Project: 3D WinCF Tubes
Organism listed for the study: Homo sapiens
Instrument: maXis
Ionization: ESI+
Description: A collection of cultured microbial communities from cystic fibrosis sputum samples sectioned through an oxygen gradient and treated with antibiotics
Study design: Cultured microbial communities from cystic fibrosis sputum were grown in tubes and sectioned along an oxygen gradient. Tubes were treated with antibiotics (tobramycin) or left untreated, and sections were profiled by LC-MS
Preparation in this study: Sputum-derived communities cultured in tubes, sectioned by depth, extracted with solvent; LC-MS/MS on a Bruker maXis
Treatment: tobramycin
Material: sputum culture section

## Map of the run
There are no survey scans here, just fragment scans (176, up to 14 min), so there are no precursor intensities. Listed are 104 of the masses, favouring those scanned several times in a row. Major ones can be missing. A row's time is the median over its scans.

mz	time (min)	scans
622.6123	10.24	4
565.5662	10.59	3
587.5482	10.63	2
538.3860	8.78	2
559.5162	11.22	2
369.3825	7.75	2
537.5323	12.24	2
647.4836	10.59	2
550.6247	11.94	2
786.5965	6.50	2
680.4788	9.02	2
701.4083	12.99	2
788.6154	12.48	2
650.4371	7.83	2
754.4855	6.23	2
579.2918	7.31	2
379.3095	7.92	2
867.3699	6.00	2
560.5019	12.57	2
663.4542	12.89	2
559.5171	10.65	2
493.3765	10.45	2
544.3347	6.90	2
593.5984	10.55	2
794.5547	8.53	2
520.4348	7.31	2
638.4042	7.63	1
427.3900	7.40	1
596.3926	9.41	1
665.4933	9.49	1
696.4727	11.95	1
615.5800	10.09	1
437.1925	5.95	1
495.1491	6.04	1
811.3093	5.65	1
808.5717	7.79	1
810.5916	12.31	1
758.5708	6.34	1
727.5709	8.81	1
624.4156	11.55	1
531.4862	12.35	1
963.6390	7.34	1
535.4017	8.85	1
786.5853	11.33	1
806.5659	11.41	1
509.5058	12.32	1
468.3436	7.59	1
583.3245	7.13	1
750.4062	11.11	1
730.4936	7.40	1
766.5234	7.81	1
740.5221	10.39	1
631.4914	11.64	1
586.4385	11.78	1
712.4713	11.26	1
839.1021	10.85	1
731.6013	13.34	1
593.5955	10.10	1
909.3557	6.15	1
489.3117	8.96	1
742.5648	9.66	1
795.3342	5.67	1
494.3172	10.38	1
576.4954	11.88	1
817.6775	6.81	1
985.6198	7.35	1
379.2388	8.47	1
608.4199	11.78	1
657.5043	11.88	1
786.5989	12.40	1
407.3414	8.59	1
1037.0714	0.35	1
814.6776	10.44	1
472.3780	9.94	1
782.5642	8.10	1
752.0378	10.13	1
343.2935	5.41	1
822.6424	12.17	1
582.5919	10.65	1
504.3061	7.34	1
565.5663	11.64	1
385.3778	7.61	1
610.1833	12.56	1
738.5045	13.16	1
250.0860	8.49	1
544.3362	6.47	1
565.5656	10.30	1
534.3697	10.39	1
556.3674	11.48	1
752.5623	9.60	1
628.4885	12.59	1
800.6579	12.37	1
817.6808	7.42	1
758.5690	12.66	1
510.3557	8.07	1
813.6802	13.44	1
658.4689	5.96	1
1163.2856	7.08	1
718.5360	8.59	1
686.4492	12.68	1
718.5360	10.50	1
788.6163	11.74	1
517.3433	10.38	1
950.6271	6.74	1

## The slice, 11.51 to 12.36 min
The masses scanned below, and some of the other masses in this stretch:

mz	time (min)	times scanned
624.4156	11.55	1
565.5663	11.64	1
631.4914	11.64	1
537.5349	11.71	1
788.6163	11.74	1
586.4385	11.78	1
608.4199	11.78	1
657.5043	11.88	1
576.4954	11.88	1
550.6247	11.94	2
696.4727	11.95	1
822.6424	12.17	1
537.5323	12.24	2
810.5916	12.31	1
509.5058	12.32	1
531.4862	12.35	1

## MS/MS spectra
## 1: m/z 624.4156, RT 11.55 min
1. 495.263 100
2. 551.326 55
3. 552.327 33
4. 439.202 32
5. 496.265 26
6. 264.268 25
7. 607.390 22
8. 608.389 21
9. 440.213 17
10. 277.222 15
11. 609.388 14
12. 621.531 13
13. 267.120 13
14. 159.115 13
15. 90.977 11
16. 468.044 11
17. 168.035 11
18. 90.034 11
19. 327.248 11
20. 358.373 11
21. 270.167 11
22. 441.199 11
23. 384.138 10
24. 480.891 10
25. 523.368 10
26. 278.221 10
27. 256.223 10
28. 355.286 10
Mass differences fit NH3 to 607.390. Low-mass fragments fit 90.034 C6H4N+.

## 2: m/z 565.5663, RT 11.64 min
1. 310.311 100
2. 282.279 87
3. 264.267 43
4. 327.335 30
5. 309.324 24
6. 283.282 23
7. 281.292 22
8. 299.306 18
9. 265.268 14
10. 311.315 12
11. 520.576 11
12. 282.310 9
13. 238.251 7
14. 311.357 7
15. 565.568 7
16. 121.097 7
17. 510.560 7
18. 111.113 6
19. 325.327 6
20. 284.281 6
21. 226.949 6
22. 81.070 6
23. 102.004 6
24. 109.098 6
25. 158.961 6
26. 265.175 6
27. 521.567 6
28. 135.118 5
[M+H]+ of C36H72N2O2; a weak lead is N-[2-(hexadecanoylamino)ethyl]octadecanamide, CCCCCCCCCCCCCCCCCC(=O)NCCNC(=O)CCCCCCCCCCCCCCC or something close to it.
Peak assignments:
81.070 C6H9+
121.097 C4H13N2O2+
135.118 C10H15+
238.251 C16H32N+
264.267 C18H34N+
281.292 C18H37N2+
282.279 C18H36NO+
299.306 C18H39N2O+
309.324 C20H41N2+
310.311 C20H40NO+
327.335 C20H43N2O+
510.560 C34H72NO+ (C2HNO lost)
565.568 C36H73N2O2+ (precursor)

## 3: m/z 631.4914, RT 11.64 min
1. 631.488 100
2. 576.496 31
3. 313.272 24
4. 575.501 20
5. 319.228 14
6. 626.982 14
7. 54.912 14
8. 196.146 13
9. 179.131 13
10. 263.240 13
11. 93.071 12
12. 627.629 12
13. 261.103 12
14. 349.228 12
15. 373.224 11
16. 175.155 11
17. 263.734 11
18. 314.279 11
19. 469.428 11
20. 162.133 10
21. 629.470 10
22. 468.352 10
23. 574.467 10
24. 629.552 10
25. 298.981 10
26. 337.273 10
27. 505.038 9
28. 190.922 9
Ion formula probably C39H67O6+. A better scan would help confirm this.

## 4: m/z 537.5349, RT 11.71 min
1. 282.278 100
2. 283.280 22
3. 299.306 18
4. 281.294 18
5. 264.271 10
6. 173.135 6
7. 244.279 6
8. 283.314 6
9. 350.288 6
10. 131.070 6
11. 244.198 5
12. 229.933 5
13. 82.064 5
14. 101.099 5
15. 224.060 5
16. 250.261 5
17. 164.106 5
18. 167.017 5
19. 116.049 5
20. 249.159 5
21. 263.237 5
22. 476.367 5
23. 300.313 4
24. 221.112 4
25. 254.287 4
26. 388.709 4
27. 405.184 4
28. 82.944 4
Ion formula probably C34H69N2O2+.
Peak assignments:
82.064 C5H8N+
164.106 C10H14NO+
263.237 C18H31O+
281.294 C18H37N2+
282.278 C18H36NO+
299.306 C18H39N2O+
Possible structures for C34H68N2O2 [M+H]+ (probability):
N-[2-(hexadecanoylamino)ethyl]hexadecanamide, CCCCCCCCCCCCCCCC(=O)NCCNC(=O)CCCCCCCCCCCCCCC (0.32)
2-hexyl-N-[2-(2-hexyldecanoylamino)ethyl]decanamide, CCCCCCCCC(CCCCCC)C(=O)NCCNC(=O)C(CCCCCC)CCCCCCCC (0.04)
other (0.64)

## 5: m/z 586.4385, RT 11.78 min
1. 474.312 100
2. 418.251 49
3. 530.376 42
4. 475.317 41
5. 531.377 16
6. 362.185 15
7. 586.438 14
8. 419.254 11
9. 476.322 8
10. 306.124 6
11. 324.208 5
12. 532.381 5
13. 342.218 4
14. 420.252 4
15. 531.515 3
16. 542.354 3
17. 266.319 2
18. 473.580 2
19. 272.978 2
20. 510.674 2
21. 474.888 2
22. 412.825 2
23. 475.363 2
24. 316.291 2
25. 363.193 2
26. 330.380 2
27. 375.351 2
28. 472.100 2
Ion C36H61NO3P+, likely [M+H]+ of C36H60NO3P; structure open. Class: Benzene and substituted derivatives.
Peak assignments:
306.124 C16H21NO3P+
342.218 C18H33NO3P+
362.185 C20H29NO3P+
418.251 C24H37NO3P+
474.312 C28H45NO3P+
530.376 C32H53NO3P+ (C4H8 lost)
586.438 C36H61NO3P+ (precursor)
Possible structures for C36H60NO3P [M+H]+ (probability):
CCCCN(CCCC)P(=O)(Oc1ccc(C(C)(C)C)cc1C(C)(C)C)Oc1ccc(C(C)(C)C)cc1C(C)(C)C (in silico) (0.11)
CC(C)(C)c1cc(C(C)(C)C)c(OP(N)(=O)Oc2c(C(C)(C)C)cc(C(C)(C)C)cc2C(C)(C)C)c(C(C)(C)C)c1 (in silico) (0.03)
other (0.86)

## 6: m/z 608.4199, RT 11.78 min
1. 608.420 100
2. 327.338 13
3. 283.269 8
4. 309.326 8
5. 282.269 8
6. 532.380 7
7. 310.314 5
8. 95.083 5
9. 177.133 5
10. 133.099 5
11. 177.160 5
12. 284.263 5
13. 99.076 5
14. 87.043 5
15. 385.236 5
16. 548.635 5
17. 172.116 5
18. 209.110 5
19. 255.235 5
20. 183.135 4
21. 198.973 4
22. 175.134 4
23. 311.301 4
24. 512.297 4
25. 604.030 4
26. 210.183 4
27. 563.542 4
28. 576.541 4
Elutes with scan 5, and together they fit one molecule, C36H60NO3P, as [M+H]+ there and [M+Na]+ here. So this ion is probably C36H60NNaO3P+.

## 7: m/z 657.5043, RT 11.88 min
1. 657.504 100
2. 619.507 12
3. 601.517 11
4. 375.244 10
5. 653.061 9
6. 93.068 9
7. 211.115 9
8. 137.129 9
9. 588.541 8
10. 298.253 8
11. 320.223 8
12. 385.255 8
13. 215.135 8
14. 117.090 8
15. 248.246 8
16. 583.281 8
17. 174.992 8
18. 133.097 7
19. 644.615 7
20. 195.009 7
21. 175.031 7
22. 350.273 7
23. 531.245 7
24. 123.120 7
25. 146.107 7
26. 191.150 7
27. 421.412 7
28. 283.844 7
Ion formula probably C39H70NaO6+. This ion alone may not settle the call.

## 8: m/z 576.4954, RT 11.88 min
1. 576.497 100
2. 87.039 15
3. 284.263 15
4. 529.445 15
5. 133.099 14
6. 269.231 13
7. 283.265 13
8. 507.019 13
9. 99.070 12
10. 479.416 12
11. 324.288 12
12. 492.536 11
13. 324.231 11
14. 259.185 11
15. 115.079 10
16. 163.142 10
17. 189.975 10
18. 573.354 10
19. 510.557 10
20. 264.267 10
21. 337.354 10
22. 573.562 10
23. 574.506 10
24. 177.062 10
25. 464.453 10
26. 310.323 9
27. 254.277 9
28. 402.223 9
The ion is C34H67NNaO4+. This ion alone may not settle the call.

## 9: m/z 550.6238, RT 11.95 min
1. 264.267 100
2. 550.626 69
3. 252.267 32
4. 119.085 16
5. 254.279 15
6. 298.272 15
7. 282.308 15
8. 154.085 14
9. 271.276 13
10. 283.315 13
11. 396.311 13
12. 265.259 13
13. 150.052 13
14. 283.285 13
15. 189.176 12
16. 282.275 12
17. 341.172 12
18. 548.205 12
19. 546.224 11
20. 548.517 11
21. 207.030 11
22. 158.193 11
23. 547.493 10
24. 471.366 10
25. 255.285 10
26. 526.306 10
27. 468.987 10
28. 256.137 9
Ion formula probably C38H80N+. A better scan would help confirm this. Some main peaks are unassigned, so the spectrum may be mixed.

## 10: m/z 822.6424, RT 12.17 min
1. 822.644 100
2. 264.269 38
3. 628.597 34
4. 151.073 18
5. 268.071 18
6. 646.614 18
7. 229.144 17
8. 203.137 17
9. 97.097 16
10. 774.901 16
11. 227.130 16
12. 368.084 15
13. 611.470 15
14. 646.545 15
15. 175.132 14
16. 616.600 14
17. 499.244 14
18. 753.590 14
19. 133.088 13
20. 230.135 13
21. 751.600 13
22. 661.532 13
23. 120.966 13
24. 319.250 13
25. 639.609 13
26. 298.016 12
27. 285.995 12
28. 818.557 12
A weak lead: HexCer 40:1;O3, C46H89NO9, [M+Na]+. This ion alone may not settle the call.
Peak assignments:
151.073 C7H12NaO2+
175.132 C9H19O3+
229.144 C12H21O4+
230.135 C9H21NNaO4+
264.269 C18H34N+
639.609 C44H79O2+
661.532 C39H74NaO6+
753.590 C44H81O9+
822.644 C46H89NNaO9+ (precursor)

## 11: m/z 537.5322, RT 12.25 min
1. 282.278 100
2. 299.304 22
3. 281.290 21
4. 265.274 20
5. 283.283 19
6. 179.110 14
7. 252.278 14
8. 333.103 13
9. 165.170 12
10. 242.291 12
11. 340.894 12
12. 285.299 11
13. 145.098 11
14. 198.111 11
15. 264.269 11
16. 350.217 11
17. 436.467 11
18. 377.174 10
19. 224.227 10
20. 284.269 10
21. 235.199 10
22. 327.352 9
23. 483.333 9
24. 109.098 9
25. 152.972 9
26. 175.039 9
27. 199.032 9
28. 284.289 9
Ion formula probably C34H69N2O2+. A better scan would help confirm this.
Peak assignments:
145.098 C6H13N2O2+
264.269 C18H34N+
282.278 C18H36NO+
299.304 C18H39N2O+
Possible structures for C34H68N2O2 [M+H]+ (probability):
N-[2-(hexadecanoylamino)ethyl]hexadecanamide, CCCCCCCCCCCCCCCC(=O)NCCNC(=O)CCCCCCCCCCCCCCC (0.24)
other (0.76)

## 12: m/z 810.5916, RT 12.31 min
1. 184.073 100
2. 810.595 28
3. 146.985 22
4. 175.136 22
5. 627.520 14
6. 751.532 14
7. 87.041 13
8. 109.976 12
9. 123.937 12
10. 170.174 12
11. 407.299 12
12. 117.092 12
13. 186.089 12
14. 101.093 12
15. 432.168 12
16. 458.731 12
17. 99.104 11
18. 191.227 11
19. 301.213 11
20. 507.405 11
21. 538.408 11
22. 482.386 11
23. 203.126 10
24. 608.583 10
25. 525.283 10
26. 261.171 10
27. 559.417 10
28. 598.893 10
Ion formula probably C44H86NNaO8P+. This ion alone may not settle the call.
Peak assignments:
146.985 C4H4O4P+
203.126 C10H19O4+
507.405 C31H55O5+
810.595 C44H86NNaO8P+ (precursor)

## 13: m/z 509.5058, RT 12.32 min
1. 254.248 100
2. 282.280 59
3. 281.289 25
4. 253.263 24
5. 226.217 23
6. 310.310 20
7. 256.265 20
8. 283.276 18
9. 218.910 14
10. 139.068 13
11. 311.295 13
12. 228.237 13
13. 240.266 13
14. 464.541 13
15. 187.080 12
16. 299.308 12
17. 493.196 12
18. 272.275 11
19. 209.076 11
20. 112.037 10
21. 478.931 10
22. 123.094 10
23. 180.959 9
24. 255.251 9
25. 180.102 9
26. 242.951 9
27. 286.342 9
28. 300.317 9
Formula candidates: C32H65N2O2+, score 0.22.

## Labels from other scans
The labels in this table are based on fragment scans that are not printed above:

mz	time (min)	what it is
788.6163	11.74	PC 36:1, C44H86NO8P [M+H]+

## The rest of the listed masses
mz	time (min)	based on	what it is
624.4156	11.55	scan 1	unknown
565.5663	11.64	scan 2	tentatively N-[2-(hexadecanoylamino)ethyl]octadecanamide or an isomer, C36H72N2O2 [M+H]+, usually a lab contaminant
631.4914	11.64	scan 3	tentatively C39H67O6+
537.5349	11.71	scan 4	tentatively C34H69N2O2+
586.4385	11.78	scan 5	probably C36H60NO3P [M+H]+
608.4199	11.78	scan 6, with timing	probably [M+Na]+ of the molecule that gives 586.4385 (C36H60NO3P)
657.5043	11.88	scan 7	tentatively C39H70NaO6+
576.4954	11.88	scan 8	probably C34H67NNaO4+
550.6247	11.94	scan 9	tentatively C38H80N+ (the spectrum may be mixed)
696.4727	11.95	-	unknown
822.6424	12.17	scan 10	tentatively HexCer 40:1;O3, C46H89NO9 [M+Na]+
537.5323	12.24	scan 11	tentatively C34H69N2O2+
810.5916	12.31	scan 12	tentatively C44H86NNaO8P+
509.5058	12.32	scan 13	unknown
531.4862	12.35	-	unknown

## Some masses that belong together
- At 11.78 min, 2 masses probably come from one molecule, C36H60NO3P: 586.4385 [M+H]+ and 608.4199 [M+Na]+.